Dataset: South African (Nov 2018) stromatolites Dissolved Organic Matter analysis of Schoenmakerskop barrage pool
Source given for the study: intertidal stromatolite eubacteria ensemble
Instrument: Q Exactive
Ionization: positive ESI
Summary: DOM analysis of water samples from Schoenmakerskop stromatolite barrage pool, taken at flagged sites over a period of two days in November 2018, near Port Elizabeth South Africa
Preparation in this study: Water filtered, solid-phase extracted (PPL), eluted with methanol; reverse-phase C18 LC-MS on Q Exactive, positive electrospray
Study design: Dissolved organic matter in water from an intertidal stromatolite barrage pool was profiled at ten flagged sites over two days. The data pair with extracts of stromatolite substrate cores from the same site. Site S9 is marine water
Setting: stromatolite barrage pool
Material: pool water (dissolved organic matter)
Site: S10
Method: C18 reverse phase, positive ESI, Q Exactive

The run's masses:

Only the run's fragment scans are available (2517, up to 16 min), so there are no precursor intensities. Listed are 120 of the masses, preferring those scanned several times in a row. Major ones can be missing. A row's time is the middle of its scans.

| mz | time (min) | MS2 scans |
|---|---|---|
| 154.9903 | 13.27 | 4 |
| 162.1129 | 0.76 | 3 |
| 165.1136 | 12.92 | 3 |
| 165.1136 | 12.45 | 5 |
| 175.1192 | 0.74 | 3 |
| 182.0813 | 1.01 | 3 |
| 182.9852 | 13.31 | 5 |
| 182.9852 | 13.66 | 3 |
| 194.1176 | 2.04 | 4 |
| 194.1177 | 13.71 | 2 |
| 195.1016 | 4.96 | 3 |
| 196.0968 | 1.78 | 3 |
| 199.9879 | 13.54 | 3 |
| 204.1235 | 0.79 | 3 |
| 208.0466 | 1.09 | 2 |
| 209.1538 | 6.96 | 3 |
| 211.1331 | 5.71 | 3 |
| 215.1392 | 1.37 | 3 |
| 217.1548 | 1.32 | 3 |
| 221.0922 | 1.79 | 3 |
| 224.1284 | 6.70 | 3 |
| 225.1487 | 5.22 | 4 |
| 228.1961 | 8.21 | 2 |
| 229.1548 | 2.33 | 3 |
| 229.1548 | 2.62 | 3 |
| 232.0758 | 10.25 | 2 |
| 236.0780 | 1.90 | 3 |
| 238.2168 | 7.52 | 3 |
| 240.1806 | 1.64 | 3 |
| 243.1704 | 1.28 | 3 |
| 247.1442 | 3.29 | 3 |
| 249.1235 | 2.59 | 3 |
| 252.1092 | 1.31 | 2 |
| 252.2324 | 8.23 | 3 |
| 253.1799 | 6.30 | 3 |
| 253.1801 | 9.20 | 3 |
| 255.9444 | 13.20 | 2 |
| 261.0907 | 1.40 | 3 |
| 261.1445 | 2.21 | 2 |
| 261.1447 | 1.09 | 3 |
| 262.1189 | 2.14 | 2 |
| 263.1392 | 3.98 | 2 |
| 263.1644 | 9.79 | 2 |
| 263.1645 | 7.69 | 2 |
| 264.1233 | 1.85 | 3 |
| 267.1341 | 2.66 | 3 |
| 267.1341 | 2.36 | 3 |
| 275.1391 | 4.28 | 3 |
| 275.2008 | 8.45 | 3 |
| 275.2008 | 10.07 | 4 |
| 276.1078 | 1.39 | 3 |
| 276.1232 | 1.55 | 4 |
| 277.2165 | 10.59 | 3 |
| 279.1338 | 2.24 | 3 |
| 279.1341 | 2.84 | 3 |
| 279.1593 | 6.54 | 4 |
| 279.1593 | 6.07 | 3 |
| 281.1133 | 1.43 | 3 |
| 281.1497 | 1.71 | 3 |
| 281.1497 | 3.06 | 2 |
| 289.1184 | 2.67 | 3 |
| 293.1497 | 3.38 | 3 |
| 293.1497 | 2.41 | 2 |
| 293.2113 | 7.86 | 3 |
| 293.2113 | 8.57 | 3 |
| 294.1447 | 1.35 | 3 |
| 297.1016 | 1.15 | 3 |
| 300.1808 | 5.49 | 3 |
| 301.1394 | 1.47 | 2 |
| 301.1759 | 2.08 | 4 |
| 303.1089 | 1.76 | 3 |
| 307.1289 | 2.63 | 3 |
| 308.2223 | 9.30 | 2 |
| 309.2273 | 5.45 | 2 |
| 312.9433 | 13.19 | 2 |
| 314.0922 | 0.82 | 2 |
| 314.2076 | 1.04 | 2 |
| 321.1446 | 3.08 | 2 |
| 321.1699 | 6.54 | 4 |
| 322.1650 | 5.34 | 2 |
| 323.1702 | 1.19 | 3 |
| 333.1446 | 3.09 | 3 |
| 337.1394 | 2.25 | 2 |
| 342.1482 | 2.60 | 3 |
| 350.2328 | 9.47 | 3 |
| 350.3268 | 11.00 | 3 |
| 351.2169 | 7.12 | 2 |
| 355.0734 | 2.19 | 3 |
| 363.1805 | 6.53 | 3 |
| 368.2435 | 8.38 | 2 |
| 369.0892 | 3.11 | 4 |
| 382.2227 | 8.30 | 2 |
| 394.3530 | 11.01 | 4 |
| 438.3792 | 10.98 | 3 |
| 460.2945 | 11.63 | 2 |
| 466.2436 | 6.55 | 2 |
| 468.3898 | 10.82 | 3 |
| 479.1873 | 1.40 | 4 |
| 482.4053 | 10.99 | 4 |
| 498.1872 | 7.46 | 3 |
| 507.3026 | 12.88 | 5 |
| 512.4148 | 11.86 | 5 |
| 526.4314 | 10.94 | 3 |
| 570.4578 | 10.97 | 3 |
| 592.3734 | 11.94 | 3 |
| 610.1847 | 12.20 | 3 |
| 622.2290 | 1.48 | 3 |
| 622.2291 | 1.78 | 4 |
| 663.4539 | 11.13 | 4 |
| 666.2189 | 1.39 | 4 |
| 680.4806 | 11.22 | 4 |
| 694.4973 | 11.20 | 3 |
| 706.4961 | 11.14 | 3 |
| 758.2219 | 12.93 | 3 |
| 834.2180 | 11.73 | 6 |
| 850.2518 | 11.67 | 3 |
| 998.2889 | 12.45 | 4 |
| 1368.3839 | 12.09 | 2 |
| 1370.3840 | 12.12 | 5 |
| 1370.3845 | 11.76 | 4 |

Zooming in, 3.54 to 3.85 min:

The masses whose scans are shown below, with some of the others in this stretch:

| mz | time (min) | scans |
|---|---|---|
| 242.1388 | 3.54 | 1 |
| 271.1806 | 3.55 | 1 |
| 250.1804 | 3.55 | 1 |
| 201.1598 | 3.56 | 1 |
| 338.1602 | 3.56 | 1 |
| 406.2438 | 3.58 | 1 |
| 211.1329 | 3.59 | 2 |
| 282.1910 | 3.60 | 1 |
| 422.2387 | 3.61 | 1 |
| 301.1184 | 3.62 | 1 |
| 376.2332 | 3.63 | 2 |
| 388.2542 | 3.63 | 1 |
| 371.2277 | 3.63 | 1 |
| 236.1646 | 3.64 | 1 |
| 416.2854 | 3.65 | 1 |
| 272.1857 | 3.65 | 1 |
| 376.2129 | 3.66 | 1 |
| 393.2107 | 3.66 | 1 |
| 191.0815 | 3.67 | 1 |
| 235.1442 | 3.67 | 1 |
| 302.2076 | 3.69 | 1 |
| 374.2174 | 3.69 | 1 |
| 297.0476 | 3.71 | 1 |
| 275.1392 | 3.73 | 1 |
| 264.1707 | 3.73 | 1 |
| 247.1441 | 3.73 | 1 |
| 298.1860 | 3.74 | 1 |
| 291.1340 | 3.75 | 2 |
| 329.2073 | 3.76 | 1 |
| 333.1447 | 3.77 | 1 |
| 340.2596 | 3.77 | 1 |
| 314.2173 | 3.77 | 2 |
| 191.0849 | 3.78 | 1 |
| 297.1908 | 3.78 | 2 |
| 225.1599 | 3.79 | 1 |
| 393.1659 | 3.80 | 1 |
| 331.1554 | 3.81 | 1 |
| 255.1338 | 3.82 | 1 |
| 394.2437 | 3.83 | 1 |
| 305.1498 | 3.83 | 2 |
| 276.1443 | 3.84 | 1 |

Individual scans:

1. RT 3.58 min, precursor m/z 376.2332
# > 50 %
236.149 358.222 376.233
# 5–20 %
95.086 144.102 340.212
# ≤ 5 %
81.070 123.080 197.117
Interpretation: A weak lead: LDGTS 8:1;O, C18H33NO7, [M+H]+. Estimated probability 0.66.
Fragment ions: m/z 376.233 C18H34NO7+ precursor | m/z 358.222 C18H32NO6+ loss of H2O | m/z 340.212 C18H30NO5+ loss of 2 H2O | m/z 236.149 C10H22NO5+ | m/z 144.102 C7H14NO2+ | m/z 95.086 C7H11+

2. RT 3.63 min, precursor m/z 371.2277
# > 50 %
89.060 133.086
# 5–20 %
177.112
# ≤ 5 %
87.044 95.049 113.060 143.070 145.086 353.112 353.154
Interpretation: Best structure, with high confidence: Octaethylene glycol, OCCOCCOCCOCCOCCOCCOCCOCCO (C16H34O9, [M+H]+). Estimated probability 0.91. Likely class: Organooxygen compounds.
Fragment ions: m/z 177.112 C8H17O4+ | m/z 133.086 C6H13O3+ | m/z 89.060 C4H9O2+ | m/z 87.044 C4H7O2+
Ranked candidates for C16H34O9 [M+H]+: Octaethylene glycol, OCCOCCOCCOCCOCCOCCOCCOCCO: 91% | not listed: 9%

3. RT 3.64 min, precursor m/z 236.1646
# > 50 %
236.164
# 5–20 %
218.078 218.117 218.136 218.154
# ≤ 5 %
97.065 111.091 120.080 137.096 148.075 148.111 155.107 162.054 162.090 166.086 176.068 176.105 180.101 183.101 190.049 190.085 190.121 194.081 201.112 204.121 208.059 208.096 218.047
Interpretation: Best ion formula, uncertain: C14H22NO2+.

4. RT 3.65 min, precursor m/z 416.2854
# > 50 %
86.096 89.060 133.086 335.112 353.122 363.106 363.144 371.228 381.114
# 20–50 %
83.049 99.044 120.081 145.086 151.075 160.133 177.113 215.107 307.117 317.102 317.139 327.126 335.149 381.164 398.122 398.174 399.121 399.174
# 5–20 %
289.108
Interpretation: Best ion formula, uncertain: C18H42NO9+.

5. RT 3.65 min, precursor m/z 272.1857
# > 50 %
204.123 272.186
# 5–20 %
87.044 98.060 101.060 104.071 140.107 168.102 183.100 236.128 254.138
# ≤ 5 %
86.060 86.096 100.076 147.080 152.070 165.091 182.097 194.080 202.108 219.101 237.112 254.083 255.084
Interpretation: Best ion formula, uncertain: C14H26NO4+. Estimated probability 0.80.
Fragment ions: m/z 272.186 C14H26NO4+ precursor | m/z 204.123 C9H18NO4+ loss of C5H8 | m/z 168.102 C9H14NO2+ | m/z 140.107 C8H14NO+ | m/z 104.071 C4H10NO2+ | m/z 101.060 C5H9O2+ | m/z 98.060 C5H8NO+ | m/z 87.044 C4H7O2+ | m/z 86.060 C4H8NO+

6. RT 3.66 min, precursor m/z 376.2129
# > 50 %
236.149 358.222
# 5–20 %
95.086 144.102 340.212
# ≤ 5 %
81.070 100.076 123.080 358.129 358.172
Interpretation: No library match. No confident formula. Low-mass fragments fit 144.102 C7H14NO2+, 95.086 C7H11+.

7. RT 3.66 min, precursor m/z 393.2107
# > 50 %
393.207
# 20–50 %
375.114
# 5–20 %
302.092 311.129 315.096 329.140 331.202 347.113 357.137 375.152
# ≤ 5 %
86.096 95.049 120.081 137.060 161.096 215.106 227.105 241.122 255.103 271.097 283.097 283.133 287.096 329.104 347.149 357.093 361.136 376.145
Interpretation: Appears at about the same time as scan 2, and the two masses fit one molecule, C16H34O9, as [M+H]+ there and [M+Na]+ here. Without that clue: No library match. No confident formula. Low-mass fragments fit 137.060 C8H9O2+, 120.081 C8H10N+, 95.049 C6H7O+, 86.096 C5H12N+.

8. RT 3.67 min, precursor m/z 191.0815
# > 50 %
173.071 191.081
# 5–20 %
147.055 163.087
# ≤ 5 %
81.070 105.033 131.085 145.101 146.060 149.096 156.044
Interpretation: Ion C10H11N2O2+, likely [M+H]+ of C10H10N2O2; structure open. Estimated probability 0.93.
Fragment ions: m/z 191.081 C10H11N2O2+ precursor | m/z 173.071 C10H9N2O+ loss of H2O | m/z 163.087 C9H11N2O+ loss of CO | m/z 147.055 C8H7N2O+ loss of C2H4O
Ranked candidates for C10H10N2O2 [M+H]+: 2-[(1S)-1-hydroxyethyl]-1H-quinazolin-4-one, CC(O)c1nc(O)c2ccccc2n1: 13% | O=c1[nH]c2cccc3c2n1CCC3O: 6% | 2-hydroxy-2,3-dihydro-1H-pyrazolo[1,2-a]indazol-5-one, O=c1c2ccccc2n2n1CC(O)C2: 4% | not listed: 77%

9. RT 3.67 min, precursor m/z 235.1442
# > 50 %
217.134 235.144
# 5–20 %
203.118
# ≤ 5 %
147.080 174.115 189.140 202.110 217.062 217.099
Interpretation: Ion formula C13H19N2O2+; adduct and structure open. Estimated probability 0.98.
Fragment ions: m/z 235.144 C13H19N2O2+ precursor | m/z 217.134 C13H17N2O+ loss of H2O | m/z 203.118 C12H15N2O+ loss of CH4O

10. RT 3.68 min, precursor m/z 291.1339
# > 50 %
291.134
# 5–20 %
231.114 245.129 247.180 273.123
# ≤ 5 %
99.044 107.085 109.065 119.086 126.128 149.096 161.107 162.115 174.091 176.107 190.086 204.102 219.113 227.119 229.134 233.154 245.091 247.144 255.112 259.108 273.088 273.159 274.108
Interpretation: Ion formula C15H19N2O4+; adduct and structure open. Estimated probability 0.99.
Fragment ions: m/z 291.134 C15H19N2O4+ precursor | m/z 274.108 C15H16NO4+ loss of NH3 | m/z 273.123 C15H17N2O3+ loss of H2O | m/z 259.108 C14H15N2O3+ loss of CH4O | m/z 255.112 C15H15N2O2+ loss of 2 H2O | m/z 247.144 C14H19N2O2+ loss of CO2 | m/z 245.129 C14H17N2O2+ loss of CH2O2 | m/z 245.091 C13H13N2O3+ loss of C2H6O | m/z 231.114 C13H15N2O2+ loss of C2H4O2 | m/z 229.134 C14H17N2O+ loss of CH2O3 | m/z 219.113 C12H15N2O2+ loss of C3H4O2 | m/z 204.102 C12H14NO2+ loss of C3H5NO2 | m/z 190.086 C11H12NO2+ | m/z 176.107 C11H14NO+ | m/z 174.091 C11H12NO+ | m/z 162.115 C10H14N2+• | m/z 161.107 C10H13N2+ | m/z 149.096 C10H13O+ | m/z 119.086 C9H11+ | m/z 109.065 C7H9O+ | m/z 107.085 C8H11+ | m/z 99.044 C5H7O2+

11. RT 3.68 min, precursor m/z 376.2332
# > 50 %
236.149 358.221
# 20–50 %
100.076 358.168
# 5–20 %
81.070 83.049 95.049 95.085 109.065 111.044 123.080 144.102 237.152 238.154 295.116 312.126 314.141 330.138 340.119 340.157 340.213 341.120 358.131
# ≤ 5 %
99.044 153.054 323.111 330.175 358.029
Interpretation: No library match. No confident formula. Mass differences fit H2O to 358.221. Low-mass fragments fit 144.102 C7H14NO2+, 123.080 C8H11O+, 111.044 C6H7O2+, 109.065 C7H9O+, 100.076 C5H10NO+, 95.085 C7H11+, 95.049 C6H7O+, 83.049 C5H7O+, 81.070 C6H9+.

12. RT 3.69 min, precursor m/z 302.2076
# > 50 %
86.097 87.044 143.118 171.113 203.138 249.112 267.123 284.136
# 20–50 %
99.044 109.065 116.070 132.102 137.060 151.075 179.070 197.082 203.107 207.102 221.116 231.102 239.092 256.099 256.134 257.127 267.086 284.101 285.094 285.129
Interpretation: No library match. No confident formula. Low-mass fragments fit 171.113 C8H15N2O2+, 143.118 C7H15N2O+, 137.060 C8H9O2+, 132.102 C6H14NO2+, 116.070 C5H10NO2+, 109.065 C7H9O+, 99.044 C5H7O2+, 87.044 C4H7O2+, 86.097 C5H12N+.

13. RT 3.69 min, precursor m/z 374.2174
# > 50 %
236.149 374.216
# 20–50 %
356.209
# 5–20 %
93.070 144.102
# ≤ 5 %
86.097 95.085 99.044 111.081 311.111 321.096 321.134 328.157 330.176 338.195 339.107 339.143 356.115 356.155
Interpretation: A weak lead: LDGTS 8:2;O, C18H31NO7, [M+H]+. Estimated probability 0.53.
Fragment ions: m/z 374.216 C18H32NO7+ precursor | m/z 236.149 C10H22NO5+ | m/z 144.102 C7H14NO2+ | m/z 93.070 C7H9+

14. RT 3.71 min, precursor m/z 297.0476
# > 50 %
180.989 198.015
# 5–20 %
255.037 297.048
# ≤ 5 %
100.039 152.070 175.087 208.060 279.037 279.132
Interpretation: Ion C11H13N4O2S2+, likely [M+H]+ of C11H12N4O2S2; structure open. Estimated probability 0.88. Likely class: Carboxylic acids and derivatives.
Fragment ions: m/z 297.048 C11H13N4O2S2+ precursor | m/z 279.037 C11H11N4OS2+ loss of H2O | m/z 255.037 C9H11N4OS2+ loss of C2H2O | m/z 198.015 C7H8N3S2+ loss of C4H5NO2 | m/z 180.989 C7H5N2S2+ | m/z 100.039 C4H6NO2+
Ranked candidates for C11H12N4O2S2 [M+H]+: CC(=O)NCC(=O)NCc1nc(-c2nccs2)cs1 (in silico): 15% | not listed: 85%

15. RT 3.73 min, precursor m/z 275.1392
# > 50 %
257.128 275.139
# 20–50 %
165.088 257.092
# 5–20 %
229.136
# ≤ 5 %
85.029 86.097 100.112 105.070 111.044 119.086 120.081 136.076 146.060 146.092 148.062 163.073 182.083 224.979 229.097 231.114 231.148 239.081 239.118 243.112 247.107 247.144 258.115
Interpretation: Ion formula C15H19N2O3+; adduct and structure open.

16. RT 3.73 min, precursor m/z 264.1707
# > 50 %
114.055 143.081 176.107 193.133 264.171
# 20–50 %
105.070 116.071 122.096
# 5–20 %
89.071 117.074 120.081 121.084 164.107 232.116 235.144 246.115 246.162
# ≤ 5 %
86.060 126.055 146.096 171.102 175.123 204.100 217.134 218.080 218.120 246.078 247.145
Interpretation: Ion C14H22N3O2+, likely [M+H]+ of C14H21N3O2; structure open. Estimated probability 0.99.
Fragment ions: m/z 264.171 C14H22N3O2+ precursor | m/z 247.145 C14H19N2O2+ loss of NH3 | m/z 235.144 C13H19N2O2+ loss of CH3N | m/z 193.133 C11H17N2O+ loss of C3H5NO | m/z 176.107 C11H14NO+ loss of C3H8N2O | m/z 164.107 C10H14NO+ | m/z 143.081 C6H11N2O2+ | m/z 122.096 C8H12N+ | m/z 120.081 C8H10N+ | m/z 116.071 C5H10NO2+ | m/z 114.055 C5H8NO2+ | m/z 105.070 C8H9+ | m/z 89.071 C3H9N2O+

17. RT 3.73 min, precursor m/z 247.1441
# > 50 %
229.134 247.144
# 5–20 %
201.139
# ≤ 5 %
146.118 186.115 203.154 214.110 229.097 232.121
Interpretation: Elutes with scan 16, and the two masses fit one molecule, C14H21N3O2, as [M+H]+ there and [M+H-NH3]+ here. The ion is then C14H19N2O2+.
Fragment ions: m/z 247.144 C14H19N2O2+ precursor | m/z 229.134 C14H17N2O+ loss of H2O | m/z 201.139 C13H17N2+ loss of CH2O2

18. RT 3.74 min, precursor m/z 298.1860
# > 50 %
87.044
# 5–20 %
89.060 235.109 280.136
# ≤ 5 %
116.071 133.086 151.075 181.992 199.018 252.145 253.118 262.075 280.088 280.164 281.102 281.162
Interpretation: Ion C12H28NO7+, likely [M+NH4]+ of C12H24O7; structure open. This scan alone may not settle the call. Estimated probability 0.91.
Fragment ions: m/z 89.060 C4H9O2+ | m/z 87.044 C4H7O2+

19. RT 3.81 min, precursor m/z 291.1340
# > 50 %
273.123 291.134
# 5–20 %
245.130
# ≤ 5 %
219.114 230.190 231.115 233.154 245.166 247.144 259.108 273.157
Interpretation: Ion formula C15H19N2O4+; adduct and structure open. Estimated probability 0.99.
Fragment ions: m/z 291.134 C15H19N2O4+ precursor | m/z 273.123 C15H17N2O3+ loss of H2O

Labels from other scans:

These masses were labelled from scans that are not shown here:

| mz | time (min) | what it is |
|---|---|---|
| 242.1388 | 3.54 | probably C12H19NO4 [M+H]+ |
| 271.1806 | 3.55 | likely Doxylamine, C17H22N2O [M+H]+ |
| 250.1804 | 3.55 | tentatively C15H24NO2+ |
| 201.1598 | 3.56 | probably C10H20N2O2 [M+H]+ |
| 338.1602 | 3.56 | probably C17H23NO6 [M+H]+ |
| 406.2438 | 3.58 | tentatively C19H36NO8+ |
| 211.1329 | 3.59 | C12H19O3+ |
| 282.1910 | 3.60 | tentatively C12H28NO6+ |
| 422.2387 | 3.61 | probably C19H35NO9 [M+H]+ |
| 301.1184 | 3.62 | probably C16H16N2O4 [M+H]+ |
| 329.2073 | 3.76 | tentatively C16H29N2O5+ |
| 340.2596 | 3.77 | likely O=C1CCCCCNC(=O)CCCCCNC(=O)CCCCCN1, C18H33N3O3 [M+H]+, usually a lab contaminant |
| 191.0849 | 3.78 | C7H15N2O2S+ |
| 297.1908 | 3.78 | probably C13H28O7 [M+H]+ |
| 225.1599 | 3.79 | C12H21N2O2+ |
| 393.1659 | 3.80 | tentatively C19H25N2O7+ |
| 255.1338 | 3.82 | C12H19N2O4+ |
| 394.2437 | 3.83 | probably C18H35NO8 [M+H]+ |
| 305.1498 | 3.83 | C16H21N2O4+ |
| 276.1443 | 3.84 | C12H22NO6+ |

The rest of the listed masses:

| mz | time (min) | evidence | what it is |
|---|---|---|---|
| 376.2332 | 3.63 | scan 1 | tentatively LDGTS 8:1;O, C18H33NO7 [M+H]+ |
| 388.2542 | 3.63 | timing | probably [M+NH4]+ of the molecule that gives 371.2277 (Octaethylene glycol), usually a lab contaminant |
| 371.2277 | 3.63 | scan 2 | Octaethylene glycol, C16H34O9 [M+H]+, usually a lab contaminant |
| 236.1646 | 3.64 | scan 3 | tentatively C14H22NO2+ |
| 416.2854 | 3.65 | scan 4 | tentatively C18H42NO9+, in a PEG-type series, so probably a contaminant |
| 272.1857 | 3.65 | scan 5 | tentatively C14H26NO4+ |
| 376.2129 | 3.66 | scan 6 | unlabelled |
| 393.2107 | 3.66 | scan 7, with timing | probably [M+Na]+ of the molecule that gives 371.2277 (Octaethylene glycol), usually a lab contaminant |
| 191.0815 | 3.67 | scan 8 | probably C10H10N2O2 [M+H]+ |
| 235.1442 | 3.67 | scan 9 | C13H19N2O2+ |
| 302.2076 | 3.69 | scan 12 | unlabelled |
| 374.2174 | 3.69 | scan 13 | tentatively LDGTS 8:2;O, C18H31NO7 [M+H]+ |
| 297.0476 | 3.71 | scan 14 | probably C11H12N4O2S2 [M+H]+ |
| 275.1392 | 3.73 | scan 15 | probably C15H19N2O3+ |
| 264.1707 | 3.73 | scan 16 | probably C14H21N3O2 [M+H]+ |
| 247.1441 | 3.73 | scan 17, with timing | probably [M+H-NH3]+ of the molecule that gives 264.1707 (C14H21N3O2) |
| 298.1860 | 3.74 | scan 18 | probably C12H24O7 [M+NH4]+ |
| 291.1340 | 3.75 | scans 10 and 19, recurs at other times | C15H19N2O4+ (perhaps background, or a peak's tail) |
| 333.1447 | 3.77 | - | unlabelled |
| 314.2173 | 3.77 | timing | probably [M+NH4]+ of the molecule that gives 297.1908 (C13H28O7) |
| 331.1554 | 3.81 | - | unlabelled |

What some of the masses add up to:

- At 3.63 min, 3 masses probably come from one molecule, Octaethylene glycol (C16H34O9), usually a lab contaminant: 371.2277 [M+H]+, 393.2107 [M+Na]+ and 388.2542 [M+NH4]+.
- At 3.73 min, 2 masses probably come from one molecule, C14H21N3O2: 264.1707 [M+H]+ and 247.1441 [M+H-NH3]+.
- At 3.78 min, 2 masses probably come from one molecule, C13H28O7: 297.1908 [M+H]+ and 314.2173 [M+NH4]+.